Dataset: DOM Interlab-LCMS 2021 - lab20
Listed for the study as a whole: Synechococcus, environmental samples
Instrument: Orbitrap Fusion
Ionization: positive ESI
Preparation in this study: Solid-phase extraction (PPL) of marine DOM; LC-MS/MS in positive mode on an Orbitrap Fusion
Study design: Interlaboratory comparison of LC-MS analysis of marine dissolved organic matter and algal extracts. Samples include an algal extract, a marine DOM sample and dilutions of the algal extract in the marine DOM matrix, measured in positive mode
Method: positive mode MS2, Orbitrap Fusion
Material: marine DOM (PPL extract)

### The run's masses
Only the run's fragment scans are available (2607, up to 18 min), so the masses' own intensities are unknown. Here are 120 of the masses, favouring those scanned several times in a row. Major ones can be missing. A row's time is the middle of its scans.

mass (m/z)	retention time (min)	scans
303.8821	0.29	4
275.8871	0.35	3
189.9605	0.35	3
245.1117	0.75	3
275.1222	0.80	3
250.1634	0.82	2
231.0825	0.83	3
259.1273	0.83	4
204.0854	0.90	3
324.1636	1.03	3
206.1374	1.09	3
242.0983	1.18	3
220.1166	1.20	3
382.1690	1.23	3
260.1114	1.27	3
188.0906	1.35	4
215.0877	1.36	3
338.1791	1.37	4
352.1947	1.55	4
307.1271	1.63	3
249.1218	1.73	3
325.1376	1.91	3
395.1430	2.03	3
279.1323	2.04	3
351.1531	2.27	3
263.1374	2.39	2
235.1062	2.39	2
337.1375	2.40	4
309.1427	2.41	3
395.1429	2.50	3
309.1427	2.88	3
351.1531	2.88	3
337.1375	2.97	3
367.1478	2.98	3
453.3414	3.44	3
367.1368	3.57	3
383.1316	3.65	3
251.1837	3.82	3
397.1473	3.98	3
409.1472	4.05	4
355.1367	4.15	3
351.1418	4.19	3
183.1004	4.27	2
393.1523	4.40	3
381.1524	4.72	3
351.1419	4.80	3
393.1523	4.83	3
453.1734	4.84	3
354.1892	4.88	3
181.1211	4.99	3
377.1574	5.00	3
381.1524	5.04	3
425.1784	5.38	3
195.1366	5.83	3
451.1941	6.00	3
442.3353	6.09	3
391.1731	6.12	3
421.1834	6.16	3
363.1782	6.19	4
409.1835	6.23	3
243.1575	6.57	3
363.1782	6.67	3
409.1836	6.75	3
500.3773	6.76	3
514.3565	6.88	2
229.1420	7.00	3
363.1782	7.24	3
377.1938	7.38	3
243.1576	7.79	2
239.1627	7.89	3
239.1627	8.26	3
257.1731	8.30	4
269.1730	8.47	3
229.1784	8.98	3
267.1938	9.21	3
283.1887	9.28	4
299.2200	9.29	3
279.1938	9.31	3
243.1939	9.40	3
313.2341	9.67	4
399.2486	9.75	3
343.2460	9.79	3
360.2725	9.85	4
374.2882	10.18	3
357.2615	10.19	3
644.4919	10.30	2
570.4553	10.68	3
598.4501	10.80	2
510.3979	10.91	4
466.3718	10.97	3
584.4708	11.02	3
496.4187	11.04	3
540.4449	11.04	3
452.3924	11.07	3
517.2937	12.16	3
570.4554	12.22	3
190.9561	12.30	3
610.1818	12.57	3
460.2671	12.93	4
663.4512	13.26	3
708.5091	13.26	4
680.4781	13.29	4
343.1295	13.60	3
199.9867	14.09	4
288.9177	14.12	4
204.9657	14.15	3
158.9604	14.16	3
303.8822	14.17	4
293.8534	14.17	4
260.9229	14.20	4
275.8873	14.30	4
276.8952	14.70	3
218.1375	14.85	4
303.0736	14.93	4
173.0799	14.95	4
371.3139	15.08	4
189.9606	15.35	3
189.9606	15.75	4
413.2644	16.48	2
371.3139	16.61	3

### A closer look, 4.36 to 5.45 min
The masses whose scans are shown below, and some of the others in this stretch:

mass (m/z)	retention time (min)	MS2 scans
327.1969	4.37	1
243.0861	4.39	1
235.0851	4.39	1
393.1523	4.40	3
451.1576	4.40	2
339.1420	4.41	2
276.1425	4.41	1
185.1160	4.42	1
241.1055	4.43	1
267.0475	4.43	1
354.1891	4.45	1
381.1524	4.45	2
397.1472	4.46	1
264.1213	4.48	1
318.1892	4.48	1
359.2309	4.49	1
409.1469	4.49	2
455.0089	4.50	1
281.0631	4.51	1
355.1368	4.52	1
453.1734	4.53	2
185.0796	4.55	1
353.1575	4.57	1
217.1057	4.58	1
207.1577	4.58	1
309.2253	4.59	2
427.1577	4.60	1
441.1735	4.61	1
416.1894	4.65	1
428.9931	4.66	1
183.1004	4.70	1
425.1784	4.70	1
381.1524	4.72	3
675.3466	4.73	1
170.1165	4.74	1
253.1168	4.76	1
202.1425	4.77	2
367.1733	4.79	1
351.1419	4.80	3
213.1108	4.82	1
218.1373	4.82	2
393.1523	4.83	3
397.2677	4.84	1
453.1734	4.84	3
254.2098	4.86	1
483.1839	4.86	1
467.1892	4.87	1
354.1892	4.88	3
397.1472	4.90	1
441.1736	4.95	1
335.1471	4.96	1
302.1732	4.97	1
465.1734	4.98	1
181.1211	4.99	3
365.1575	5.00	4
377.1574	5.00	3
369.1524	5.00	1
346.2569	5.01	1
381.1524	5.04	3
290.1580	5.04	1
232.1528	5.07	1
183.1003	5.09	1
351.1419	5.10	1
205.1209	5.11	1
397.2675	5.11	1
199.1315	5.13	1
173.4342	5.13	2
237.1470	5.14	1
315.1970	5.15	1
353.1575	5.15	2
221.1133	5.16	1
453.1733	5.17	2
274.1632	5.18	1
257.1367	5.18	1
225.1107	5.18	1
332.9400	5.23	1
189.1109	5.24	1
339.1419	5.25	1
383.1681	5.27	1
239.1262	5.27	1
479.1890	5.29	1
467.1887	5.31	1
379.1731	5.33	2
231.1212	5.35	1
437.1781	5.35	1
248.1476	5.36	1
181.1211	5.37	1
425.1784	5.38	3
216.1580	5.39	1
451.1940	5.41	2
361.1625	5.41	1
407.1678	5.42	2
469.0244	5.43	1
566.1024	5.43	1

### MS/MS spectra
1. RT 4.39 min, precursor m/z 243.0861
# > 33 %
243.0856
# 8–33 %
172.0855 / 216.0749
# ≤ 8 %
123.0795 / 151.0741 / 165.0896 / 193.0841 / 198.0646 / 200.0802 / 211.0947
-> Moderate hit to lumichrome, c12nc3cc(C)c(C)cc3nc1nc(O)nc2O; C12H10N4O2 as [M+H]+. The formula is firmer than the structure. Class: Organoheterocyclic compounds / Pteridines and derivatives.
Fragment ions:
172.0855 C10H10N3+
198.0646 C11H8N3O+
200.0802 C11H10N3O+
216.0749 C11H10N3O2+
243.0856 C12H11N4O2+ precursor

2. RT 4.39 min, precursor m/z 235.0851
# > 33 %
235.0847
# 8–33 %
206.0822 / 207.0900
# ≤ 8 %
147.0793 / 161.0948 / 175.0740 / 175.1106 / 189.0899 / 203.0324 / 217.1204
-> Likely formula C15H10N2O ([M+H]+, ion C15H11N2O+).
Fragment ions:
206.0822 C14H10N2+•
207.0900 C14H11N2+
235.0847 C15H11N2O+ precursor

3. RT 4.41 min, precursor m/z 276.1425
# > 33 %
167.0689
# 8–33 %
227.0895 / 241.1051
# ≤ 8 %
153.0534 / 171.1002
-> Likely formula C12H18O6 ([M+NH4]+, ion C12H22NO6+).
Fragment ions:
167.0689 C9H11O3+
171.1002 C9H15O3+
227.0895 C11H15O5+
241.1051 C12H17O5+

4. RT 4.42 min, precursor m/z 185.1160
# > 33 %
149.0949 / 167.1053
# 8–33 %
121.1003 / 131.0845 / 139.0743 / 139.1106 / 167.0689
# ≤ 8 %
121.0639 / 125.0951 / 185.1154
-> Composition C10H17O3+; not identified further.
Fragment ions:
121.0639 C8H9O+
121.1003 C9H13+
125.0951 C8H13O+
131.0845 C10H11+
139.0743 C8H11O2+
139.1106 C9H15O+
149.0949 C10H13O+
167.1053 C10H15O2+
185.1154 C10H17O3+ precursor

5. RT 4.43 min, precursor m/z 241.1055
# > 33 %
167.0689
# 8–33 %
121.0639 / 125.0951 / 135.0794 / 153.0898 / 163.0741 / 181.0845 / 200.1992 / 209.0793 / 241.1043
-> Likely formula C12H16O5 ([M+H]+, ion C12H17O5+).
Fragment ions:
121.0639 C8H9O+
125.0951 C8H13O+
135.0794 C9H11O+
153.0898 C9H13O2+
163.0741 C10H11O2+
167.0689 C9H11O3+
181.0845 C10H13O3+
209.0793 C11H13O4+
241.1043 C12H17O5+ precursor

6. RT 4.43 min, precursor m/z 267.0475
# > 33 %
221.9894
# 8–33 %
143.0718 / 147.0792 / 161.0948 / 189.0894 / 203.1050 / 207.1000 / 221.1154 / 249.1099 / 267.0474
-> Likely formula C12H15BrN2 ([M+H]+, ion C12H16BrN2+). Class: Indoles and derivatives.
Fragment ions:
143.0718 C10H9N+•
221.9894 C10H9BrN+
267.0474 C12H16BrN2+ precursor

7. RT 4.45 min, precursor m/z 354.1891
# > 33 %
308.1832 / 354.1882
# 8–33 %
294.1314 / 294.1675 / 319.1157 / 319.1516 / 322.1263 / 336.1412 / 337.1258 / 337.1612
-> Likely formula C18H27NO6 ([M+H]+, ion C18H28NO6+).
Fragment ions:
294.1314 C15H20NO5+
294.1675 C16H24NO4+
308.1832 C17H26NO4+
319.1516 C18H23O5+
337.1612 C18H25O6+
354.1882 C18H28NO6+ precursor

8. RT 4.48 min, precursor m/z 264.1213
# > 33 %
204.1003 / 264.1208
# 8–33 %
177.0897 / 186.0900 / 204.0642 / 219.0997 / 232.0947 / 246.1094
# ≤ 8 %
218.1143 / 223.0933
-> Composition C14H18NO4+; not identified further.
Fragment ions:
177.0897 C11H13O2+
186.0900 C12H12NO+
204.0642 C11H10NO3+
204.1003 C12H14NO2+
219.0997 C13H15O3+
232.0947 C13H14NO3+
264.1208 C14H18NO4+ precursor

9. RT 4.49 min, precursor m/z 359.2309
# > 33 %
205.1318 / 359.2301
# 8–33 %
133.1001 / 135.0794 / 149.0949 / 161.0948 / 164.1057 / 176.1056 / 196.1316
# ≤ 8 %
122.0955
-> Tentative composition C21H31N2O3+.
Fragment ions:
122.0955 C8H12N+
133.1001 C10H13+
135.0794 C9H11O+
149.0949 C10H13O+
161.0948 C11H13O+
164.1057 C10H14NO+
176.1056 C11H14NO+
196.1316 C11H18NO2+
205.1318 C12H17N2O+
359.2301 C21H31N2O3+ precursor

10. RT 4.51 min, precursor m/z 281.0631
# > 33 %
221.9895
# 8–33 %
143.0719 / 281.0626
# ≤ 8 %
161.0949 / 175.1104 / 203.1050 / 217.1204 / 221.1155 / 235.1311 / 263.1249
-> Composition C13H18BrN2+; not identified further.
Candidates for C13H18BrN2 [M]+, with the chance of each:
0.07 2-(5-bromo-1H-indol-3-yl)ethyl-trimethylazanium, C[N+](C)(C)CCc1c[nH]c2ccc(Br)cc12
0.06 C[N+](C)(C)CCc1c[nH]c2cc(Br)ccc12 (in silico)
0.87 something else
Fragment ions:
143.0719 C10H9N+•
221.9895 C10H9BrN+
281.0626 C13H18BrN2+ precursor

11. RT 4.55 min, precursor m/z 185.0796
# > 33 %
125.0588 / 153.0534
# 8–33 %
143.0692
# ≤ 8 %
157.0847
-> Composition C9H13O4+; not identified further.
Fragment ions:
125.0588 C7H9O2+
143.0692 C7H11O3+
153.0534 C8H9O3+
157.0847 C8H13O3+

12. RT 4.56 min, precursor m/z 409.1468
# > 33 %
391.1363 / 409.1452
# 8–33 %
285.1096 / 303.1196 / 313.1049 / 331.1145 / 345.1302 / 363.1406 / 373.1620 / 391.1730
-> Composition C20H25O9+; not identified further.
Fragment ions:
285.1096 C17H17O4+
303.1196 C17H19O5+
313.1049 C18H17O5+
331.1145 C18H19O6+
345.1302 C19H21O6+
363.1406 C19H23O7+
391.1363 C20H23O8+
409.1452 C20H25O9+ precursor

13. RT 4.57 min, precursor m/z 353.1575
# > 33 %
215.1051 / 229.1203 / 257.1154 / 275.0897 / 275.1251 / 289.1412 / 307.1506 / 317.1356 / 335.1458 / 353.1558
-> Likely formula C18H24O7 ([M+H]+, ion C18H25O7+).
Fragment ions:
215.1051 C14H15O2+
229.1203 C15H17O2+
257.1154 C16H17O3+
275.0897 C15H15O5+
275.1251 C16H19O4+
289.1412 C17H21O4+
317.1356 C18H21O5+
335.1458 C18H23O6+
353.1558 C18H25O7+ precursor

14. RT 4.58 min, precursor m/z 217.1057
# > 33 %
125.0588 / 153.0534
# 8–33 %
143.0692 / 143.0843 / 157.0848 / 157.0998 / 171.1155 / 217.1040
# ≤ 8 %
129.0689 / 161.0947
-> Tentative composition C10H17O5+. This spectrum alone may not be enough to confirm it.
Fragment ions:
125.0588 C7H9O2+
143.0692 C7H11O3+
153.0534 C8H9O3+
157.0848 C8H13O3+
217.1040 C10H17O5+ precursor

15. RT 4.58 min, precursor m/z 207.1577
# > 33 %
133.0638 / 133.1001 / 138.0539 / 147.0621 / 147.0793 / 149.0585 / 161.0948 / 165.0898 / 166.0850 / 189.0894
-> No confident match or formula.

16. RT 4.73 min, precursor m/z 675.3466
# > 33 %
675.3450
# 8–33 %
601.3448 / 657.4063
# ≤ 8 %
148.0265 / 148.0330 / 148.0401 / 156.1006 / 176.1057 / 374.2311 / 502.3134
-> Neutral losses: C2H2O3 to 601.3448. Low-mass fragments fit 156.1006 C8H14NO2+.

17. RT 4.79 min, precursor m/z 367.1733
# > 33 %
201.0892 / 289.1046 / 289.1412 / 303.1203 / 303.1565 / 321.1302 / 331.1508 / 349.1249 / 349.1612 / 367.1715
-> Likely formula C19H26O7 ([M+H]+, ion C19H27O7+).
Fragment ions:
201.0892 C13H13O2+
289.1046 C16H17O5+
289.1412 C17H21O4+
303.1203 C17H19O5+
303.1565 C18H23O4+
321.1302 C17H21O6+
331.1508 C19H23O5+
349.1612 C19H25O6+
367.1715 C19H27O7+ precursor

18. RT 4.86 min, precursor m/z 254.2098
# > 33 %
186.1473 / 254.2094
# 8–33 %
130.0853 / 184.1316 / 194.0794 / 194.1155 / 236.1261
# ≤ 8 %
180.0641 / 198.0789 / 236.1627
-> Tentative composition C15H28NO2+.

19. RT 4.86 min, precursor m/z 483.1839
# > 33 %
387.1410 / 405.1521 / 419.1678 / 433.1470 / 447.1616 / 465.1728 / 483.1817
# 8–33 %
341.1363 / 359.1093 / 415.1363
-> Likely formula C23H30O11 ([M+H]+, ion C23H31O11+).
Fragment ions:
341.1363 C20H21O5+
387.1410 C21H23O7+
405.1521 C21H25O8+
415.1363 C22H23O8+
419.1678 C22H27O8+
433.1470 C22H25O9+
447.1616 C23H27O9+
465.1728 C23H29O10+
483.1817 C23H31O11+ precursor

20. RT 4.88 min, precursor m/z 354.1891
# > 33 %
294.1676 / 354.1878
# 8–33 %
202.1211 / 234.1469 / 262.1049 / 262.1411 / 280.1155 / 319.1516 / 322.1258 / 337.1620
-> Likely formula C18H27NO6 ([M+H]+, ion C18H28NO6+). Class: Carboxylic acids and derivatives.
Candidates for C18H27NO6 [M+H]+, with the chance of each:
0.12 COC(=O)CC1C(C(C)=CC=CC(C)C(=O)OC)CNC1C(=O)OC (in silico)
0.88 something else
Fragment ions:
202.1211 C13H16NO+
234.1469 C14H20NO2+
262.1411 C15H20NO3+
280.1155 C14H18NO5+
294.1676 C16H24NO4+
319.1516 C18H23O5+
337.1620 C18H25O6+
354.1878 C18H28NO6+ precursor

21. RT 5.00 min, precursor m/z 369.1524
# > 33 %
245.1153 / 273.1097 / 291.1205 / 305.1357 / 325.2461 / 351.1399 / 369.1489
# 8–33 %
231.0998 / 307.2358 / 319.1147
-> Likely formula C18H24O8 ([M+H]+, ion C18H25O8+).
Fragment ions:
231.0998 C14H15O3+
245.1153 C15H17O3+
273.1097 C16H17O4+
291.1205 C16H19O5+
305.1357 C17H21O5+
319.1147 C17H19O6+
369.1489 C18H25O8+ precursor

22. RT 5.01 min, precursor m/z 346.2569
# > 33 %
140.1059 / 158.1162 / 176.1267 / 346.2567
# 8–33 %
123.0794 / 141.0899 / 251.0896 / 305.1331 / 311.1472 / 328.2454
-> Likely formula C18H35NO5 ([M+H]+, ion C18H36NO5+). A better scan would help confirm this.
Fragment ions:
123.0794 C8H11O+
140.1059 C8H14NO+
141.0899 C8H13O2+
158.1162 C8H16NO2+
176.1267 C8H18NO3+
328.2454 C18H34NO4+
346.2567 C18H36NO5+ precursor

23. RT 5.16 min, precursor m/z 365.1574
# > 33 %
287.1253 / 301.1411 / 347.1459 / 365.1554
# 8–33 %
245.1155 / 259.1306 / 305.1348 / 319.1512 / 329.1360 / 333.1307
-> Composition C19H25O7+; not identified further.
Fragment ions:
245.1155 C15H17O3+
259.1306 C16H19O3+
287.1253 C17H19O4+
301.1411 C18H21O4+
319.1512 C18H23O5+
329.1360 C19H21O5+
333.1307 C18H21O6+
347.1459 C19H23O6+
365.1554 C19H25O7+ precursor

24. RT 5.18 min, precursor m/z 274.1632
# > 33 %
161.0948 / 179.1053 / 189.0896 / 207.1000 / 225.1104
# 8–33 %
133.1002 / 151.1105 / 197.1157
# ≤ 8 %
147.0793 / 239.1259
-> Composition C13H24NO5+; not identified further.
Fragment ions:
133.1002 C10H13+
147.0793 C10H11O+
151.1105 C10H15O+
161.0948 C11H13O+
179.1053 C11H15O2+
189.0896 C12H13O2+
197.1157 C11H17O3+
207.1000 C12H15O3+
225.1104 C12H17O4+
239.1259 C13H19O4+

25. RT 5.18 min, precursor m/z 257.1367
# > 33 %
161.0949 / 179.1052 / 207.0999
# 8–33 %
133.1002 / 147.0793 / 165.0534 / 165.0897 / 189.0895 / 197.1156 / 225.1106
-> Likely formula C13H20O5 ([M+H]+, ion C13H21O5+).
Fragment ions:
133.1002 C10H13+
147.0793 C10H11O+
161.0949 C11H13O+
165.0897 C10H13O2+
179.1052 C11H15O2+
189.0895 C12H13O2+
197.1156 C11H17O3+
207.0999 C12H15O3+
225.1106 C12H17O4+

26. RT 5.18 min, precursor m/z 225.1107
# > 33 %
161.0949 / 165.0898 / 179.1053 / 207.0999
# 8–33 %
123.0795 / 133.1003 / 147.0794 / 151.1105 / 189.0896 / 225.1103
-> Composition C12H17O4+; not identified further.
Fragment ions:
123.0795 C8H11O+
133.1003 C10H13+
147.0794 C10H11O+
151.1105 C10H15O+
161.0949 C11H13O+
165.0898 C10H13O2+
179.1053 C11H15O2+
189.0896 C12H13O2+
207.0999 C12H15O3+
225.1103 C12H17O4+ precursor

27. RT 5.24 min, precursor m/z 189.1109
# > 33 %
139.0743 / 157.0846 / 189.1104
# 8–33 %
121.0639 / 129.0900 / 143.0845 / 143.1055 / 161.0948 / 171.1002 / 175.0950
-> Likely formula C9H16O4 ([M+H]+, ion C9H17O4+).
Candidates for C9H16O4 [M+H]+, with the chance of each:
0.06 Suberic acid monomethyl ester, COC(=O)CCCCCCC(=O)O
0.06 Azelaic acid, O=C(O)CCCCCCCC(=O)O
0.88 something else
Fragment ions:
121.0639 C8H9O+
129.0900 C7H13O2+
139.0743 C8H11O2+
143.1055 C8H15O2+
157.0846 C8H13O3+
171.1002 C9H15O3+
175.0950 C8H15O4+
189.1104 C9H17O4+ precursor

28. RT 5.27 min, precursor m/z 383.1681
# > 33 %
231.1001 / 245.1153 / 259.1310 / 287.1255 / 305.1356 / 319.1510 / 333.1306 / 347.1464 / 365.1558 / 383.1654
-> Likely formula C19H26O8 ([M+H]+, ion C19H27O8+).
Fragment ions:
231.1001 C14H15O3+
245.1153 C15H17O3+
259.1310 C16H19O3+
287.1255 C17H19O4+
305.1356 C17H21O5+
319.1510 C18H23O5+
333.1306 C18H21O6+
347.1464 C19H23O6+
365.1558 C19H25O7+
383.1654 C19H27O8+ precursor

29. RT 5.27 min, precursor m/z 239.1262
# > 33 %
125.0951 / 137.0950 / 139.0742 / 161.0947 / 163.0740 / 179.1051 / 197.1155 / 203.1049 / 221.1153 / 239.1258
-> Likely formula C13H18O4 ([M+H]+, ion C13H19O4+).
Fragment ions:
125.0951 C8H13O+
137.0950 C9H13O+
139.0742 C8H11O2+
161.0947 C11H13O+
163.0740 C10H11O2+
179.1051 C11H15O2+
197.1155 C11H17O3+
203.1049 C13H15O2+
221.1153 C13H17O3+
239.1258 C13H19O4+ precursor

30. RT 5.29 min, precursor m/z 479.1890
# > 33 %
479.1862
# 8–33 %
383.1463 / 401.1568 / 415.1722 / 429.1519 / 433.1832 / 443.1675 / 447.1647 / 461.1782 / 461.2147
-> Composition C24H31O10+; not identified further.
Fragment ions:
383.1463 C22H23O6+
401.1568 C22H25O7+
415.1722 C23H27O7+
429.1519 C23H25O8+
433.1832 C23H29O8+
443.1675 C24H27O8+
461.1782 C24H29O9+
479.1862 C24H31O10+ precursor

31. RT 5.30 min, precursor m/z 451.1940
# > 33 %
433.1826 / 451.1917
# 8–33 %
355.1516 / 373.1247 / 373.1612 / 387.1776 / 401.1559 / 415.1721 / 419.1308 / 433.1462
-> Composition C23H31O9+; not identified further.
Fragment ions:
355.1516 C21H23O5+
373.1247 C20H21O7+
373.1612 C21H25O6+
387.1776 C22H27O6+
401.1559 C22H25O7+
415.1721 C23H27O7+
433.1826 C23H29O8+
451.1917 C23H31O9+ precursor

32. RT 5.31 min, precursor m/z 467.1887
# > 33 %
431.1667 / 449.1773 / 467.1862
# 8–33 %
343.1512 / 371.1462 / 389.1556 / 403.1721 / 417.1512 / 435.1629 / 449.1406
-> Composition C23H31O10+; not identified further.
Fragment ions:
343.1512 C20H23O5+
371.1462 C21H23O6+
389.1556 C21H25O7+
403.1721 C22H27O7+
417.1512 C22H25O8+
431.1667 C23H27O8+
435.1629 C22H27O9+
449.1773 C23H29O9+
467.1862 C23H31O10+ precursor

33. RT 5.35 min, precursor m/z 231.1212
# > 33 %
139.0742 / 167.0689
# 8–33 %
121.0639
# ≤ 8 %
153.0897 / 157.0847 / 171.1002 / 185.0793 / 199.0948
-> Likely formula C11H18O5 ([M+H]+, ion C11H19O5+).
Candidates for C11H18O5 [M+H]+, with the chance of each:
0.18 dimethyl 4-oxononanedioate, COC(=O)CCCCC(=O)CCC(=O)OC
0.82 something else
Fragment ions:
121.0639 C8H9O+
139.0742 C8H11O2+
153.0897 C9H13O2+
167.0689 C9H11O3+
171.1002 C9H15O3+
185.0793 C9H13O4+
199.0948 C10H15O4+

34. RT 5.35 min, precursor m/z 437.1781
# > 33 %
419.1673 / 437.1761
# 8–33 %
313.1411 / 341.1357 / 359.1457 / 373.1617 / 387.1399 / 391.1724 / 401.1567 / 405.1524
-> Likely formula C22H28O9 ([M+H]+, ion C22H29O9+).
Fragment ions:
313.1411 C19H21O4+
341.1357 C20H21O5+
359.1457 C20H23O6+
373.1617 C21H25O6+
387.1399 C21H23O7+
391.1724 C21H27O7+
401.1567 C22H25O7+
405.1524 C21H25O8+
419.1673 C22H27O8+
437.1761 C22H29O9+ precursor

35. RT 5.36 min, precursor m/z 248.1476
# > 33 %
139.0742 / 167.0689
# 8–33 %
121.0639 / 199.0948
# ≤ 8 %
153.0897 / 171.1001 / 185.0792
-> Comes out with scan 33, and together they fit one molecule, C11H18O5, as [M+H]+ there and [M+NH4]+ here. So this ion is probably C11H22NO5+.
Fragment ions:
121.0639 C8H9O+
139.0742 C8H11O2+
153.0897 C9H13O2+
167.0689 C9H11O3+
171.1001 C9H15O3+
185.0792 C9H13O4+
199.0948 C10H15O4+

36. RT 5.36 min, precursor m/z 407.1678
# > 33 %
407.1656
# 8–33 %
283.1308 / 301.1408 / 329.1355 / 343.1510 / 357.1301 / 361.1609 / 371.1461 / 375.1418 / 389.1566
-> Tentative composition C21H27O8+.
Fragment ions:
283.1308 C18H19O3+
301.1408 C18H21O4+
329.1355 C19H21O5+
343.1510 C20H23O5+
357.1301 C20H21O6+
361.1609 C20H25O6+
371.1461 C21H23O6+
375.1418 C20H23O7+
389.1566 C21H25O7+
407.1656 C21H27O8+ precursor

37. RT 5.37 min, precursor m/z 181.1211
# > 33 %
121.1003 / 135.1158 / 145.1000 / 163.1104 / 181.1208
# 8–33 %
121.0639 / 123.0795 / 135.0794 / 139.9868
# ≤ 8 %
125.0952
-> Composition C11H17O2+; not identified further. Possibly formed in the source.
Fragment ions:
121.0639 C8H9O+
121.1003 C9H13+
123.0795 C8H11O+
125.0952 C8H13O+
135.0794 C9H11O+
135.1158 C10H15+
145.1000 C11H13+
163.1104 C11H15O+
181.1208 C11H17O2+ precursor

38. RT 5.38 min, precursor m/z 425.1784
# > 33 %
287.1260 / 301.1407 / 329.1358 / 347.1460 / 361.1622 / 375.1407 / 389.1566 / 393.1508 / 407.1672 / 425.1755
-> Likely formula C21H28O9 ([M+H]+, ion C21H29O9+).
Fragment ions:
287.1260 C17H19O4+
301.1407 C18H21O4+
329.1358 C19H21O5+
347.1460 C19H23O6+
361.1622 C20H25O6+
375.1407 C20H23O7+
389.1566 C21H25O7+
393.1508 C20H25O8+
407.1672 C21H27O8+
425.1755 C21H29O9+ precursor

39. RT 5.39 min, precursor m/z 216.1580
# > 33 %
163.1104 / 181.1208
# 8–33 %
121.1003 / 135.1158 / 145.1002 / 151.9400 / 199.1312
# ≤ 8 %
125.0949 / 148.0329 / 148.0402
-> Likely formula C11H18O3 ([M+NH4]+, ion C11H22NO3+).
Candidates for C11H18O3 [M+NH4]+, with the chance of each:
0.13 CCC(=O)CCCCC1CCC(=O)O1 (in silico)
0.06 5-(6-oxoheptyl)oxolan-2-one, CC(=O)CCCCCC1CCC(=O)O1
0.81 something else
Fragment ions:
121.1003 C9H13+
125.0949 C8H13O+
135.1158 C10H15+
145.1002 C11H13+
163.1104 C11H15O+
181.1208 C11H17O2+
199.1312 C11H19O3+

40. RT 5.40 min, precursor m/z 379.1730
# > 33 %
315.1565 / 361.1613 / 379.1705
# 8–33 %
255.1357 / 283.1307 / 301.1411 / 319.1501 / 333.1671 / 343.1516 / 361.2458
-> Composition C20H27O7+; not identified further.
Fragment ions:
255.1357 C17H19O2+
283.1307 C18H19O3+
301.1411 C18H21O4+
315.1565 C19H23O4+
333.1671 C19H25O5+
343.1516 C20H23O5+
361.1613 C20H25O6+
379.1705 C20H27O7+ precursor

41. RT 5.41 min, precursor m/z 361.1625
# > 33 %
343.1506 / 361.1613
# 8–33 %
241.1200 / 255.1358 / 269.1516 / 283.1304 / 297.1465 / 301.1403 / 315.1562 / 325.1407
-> Composition C20H25O6+; not identified further. Possibly formed in the source.
Fragment ions:
241.1200 C16H17O2+
255.1358 C17H19O2+
269.1516 C18H21O2+
283.1304 C18H19O3+
297.1465 C19H21O3+
301.1403 C18H21O4+
315.1562 C19H23O4+
325.1407 C20H21O4+
343.1506 C20H23O5+
361.1613 C20H25O6+ precursor

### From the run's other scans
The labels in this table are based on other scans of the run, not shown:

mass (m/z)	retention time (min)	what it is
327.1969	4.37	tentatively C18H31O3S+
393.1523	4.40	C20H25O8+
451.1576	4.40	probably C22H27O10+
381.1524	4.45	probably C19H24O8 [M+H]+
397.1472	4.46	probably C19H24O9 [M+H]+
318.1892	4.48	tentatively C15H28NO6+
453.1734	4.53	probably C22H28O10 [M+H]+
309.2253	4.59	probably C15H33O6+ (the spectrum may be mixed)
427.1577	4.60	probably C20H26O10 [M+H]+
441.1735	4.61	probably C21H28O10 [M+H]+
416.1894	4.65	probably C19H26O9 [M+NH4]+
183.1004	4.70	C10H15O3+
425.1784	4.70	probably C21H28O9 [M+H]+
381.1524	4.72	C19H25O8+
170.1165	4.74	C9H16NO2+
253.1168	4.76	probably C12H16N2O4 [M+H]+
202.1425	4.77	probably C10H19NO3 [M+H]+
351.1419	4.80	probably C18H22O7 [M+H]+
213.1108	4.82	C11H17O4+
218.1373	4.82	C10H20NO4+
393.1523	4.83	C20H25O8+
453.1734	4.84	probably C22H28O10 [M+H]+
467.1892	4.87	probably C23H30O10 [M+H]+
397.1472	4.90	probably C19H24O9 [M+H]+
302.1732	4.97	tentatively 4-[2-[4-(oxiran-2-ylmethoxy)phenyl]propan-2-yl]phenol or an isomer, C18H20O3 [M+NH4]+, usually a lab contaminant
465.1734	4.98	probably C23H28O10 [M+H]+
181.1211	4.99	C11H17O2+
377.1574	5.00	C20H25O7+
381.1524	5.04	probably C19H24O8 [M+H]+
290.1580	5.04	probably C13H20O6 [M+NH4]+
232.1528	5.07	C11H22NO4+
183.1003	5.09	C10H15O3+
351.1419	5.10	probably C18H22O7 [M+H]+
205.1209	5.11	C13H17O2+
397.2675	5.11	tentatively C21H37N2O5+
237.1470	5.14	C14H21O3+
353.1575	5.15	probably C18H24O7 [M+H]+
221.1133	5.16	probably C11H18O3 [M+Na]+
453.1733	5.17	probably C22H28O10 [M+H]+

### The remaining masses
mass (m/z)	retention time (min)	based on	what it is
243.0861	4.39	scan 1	tentatively lumichrome or an isomer, C12H10N4O2 [M+H]+
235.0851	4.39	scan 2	probably C15H10N2O [M+H]+
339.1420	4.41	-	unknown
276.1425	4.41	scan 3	probably C12H18O6 [M+NH4]+
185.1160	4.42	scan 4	C10H17O3+
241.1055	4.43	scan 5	probably C12H16O5 [M+H]+
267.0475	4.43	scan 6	probably C12H15BrN2 [M+H]+
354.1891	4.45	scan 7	probably C18H27NO6 [M+H]+
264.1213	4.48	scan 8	C14H18NO4+
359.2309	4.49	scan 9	tentatively C21H31N2O3+
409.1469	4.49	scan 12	C20H25O9+
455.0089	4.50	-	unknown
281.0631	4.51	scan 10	C13H18BrN2+
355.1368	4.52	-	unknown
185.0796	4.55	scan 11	C9H13O4+
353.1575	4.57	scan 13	probably C18H24O7 [M+H]+
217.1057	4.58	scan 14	tentatively C10H17O5+
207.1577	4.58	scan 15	unknown
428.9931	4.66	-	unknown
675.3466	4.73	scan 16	unknown
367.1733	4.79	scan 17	probably C19H26O7 [M+H]+
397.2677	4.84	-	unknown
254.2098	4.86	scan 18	tentatively C15H28NO2+
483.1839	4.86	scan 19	probably C23H30O11 [M+H]+
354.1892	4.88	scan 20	probably C18H27NO6 [M+H]+
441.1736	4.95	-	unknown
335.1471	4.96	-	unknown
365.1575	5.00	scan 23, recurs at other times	C19H25O7+ (perhaps background, or a peak's tail)
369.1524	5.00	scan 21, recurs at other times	probably C18H24O8 [M+H]+ (perhaps background, or a peak's tail)
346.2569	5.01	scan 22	probably C18H35NO5 [M+H]+
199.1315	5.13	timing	probably [M+H]+ of the molecule that gives 221.1133 (C11H18O3)
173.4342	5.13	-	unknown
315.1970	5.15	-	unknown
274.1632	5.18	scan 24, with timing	probably [M+NH4]+ of the molecule that gives 257.1367 (C13H20O5)
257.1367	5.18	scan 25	probably C13H20O5 [M+H]+
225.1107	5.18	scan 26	C12H17O4+
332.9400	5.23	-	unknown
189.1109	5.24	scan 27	probably C9H16O4 [M+H]+
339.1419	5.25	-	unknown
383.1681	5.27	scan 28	probably C19H26O8 [M+H]+
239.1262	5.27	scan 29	probably C13H18O4 [M+H]+
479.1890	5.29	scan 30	C24H31O10+
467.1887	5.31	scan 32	C23H31O10+
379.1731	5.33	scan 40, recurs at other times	C20H27O7+ (perhaps background, or a peak's tail)
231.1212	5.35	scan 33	probably C11H18O5 [M+H]+
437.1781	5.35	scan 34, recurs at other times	probably C22H28O9 [M+H]+ (perhaps background, or a peak's tail)
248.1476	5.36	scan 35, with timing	probably [M+NH4]+ of the molecule that gives 231.1212 (C11H18O5)
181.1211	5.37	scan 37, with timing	probably [M+H-H2O]+ of the molecule that gives 216.1580 (C11H18O3)
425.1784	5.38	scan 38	probably C21H28O9 [M+H]+
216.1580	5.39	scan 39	probably C11H18O3 [M+NH4]+
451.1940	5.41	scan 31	C23H31O9+
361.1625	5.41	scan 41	C20H25O6+
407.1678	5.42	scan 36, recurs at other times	tentatively C21H27O8+ (perhaps background, or a peak's tail)
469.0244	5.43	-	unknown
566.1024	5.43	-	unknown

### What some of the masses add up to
- At 5.16 min, 2 masses probably come from one molecule, C11H18O3: 221.1133 [M+Na]+ and 199.1315 [M+H]+.
- At 5.18 min, 2 masses probably come from one molecule, C13H20O5: 257.1367 [M+H]+ and 274.1632 [M+NH4]+.
- At 5.35 min, 2 masses probably come from one molecule, C11H18O5: 231.1212 [M+H]+ and 248.1476 [M+NH4]+.
- At 5.39 min, 2 masses probably come from one molecule, C11H18O3: 216.1580 [M+NH4]+ and 181.1211 [M+H-H2O]+.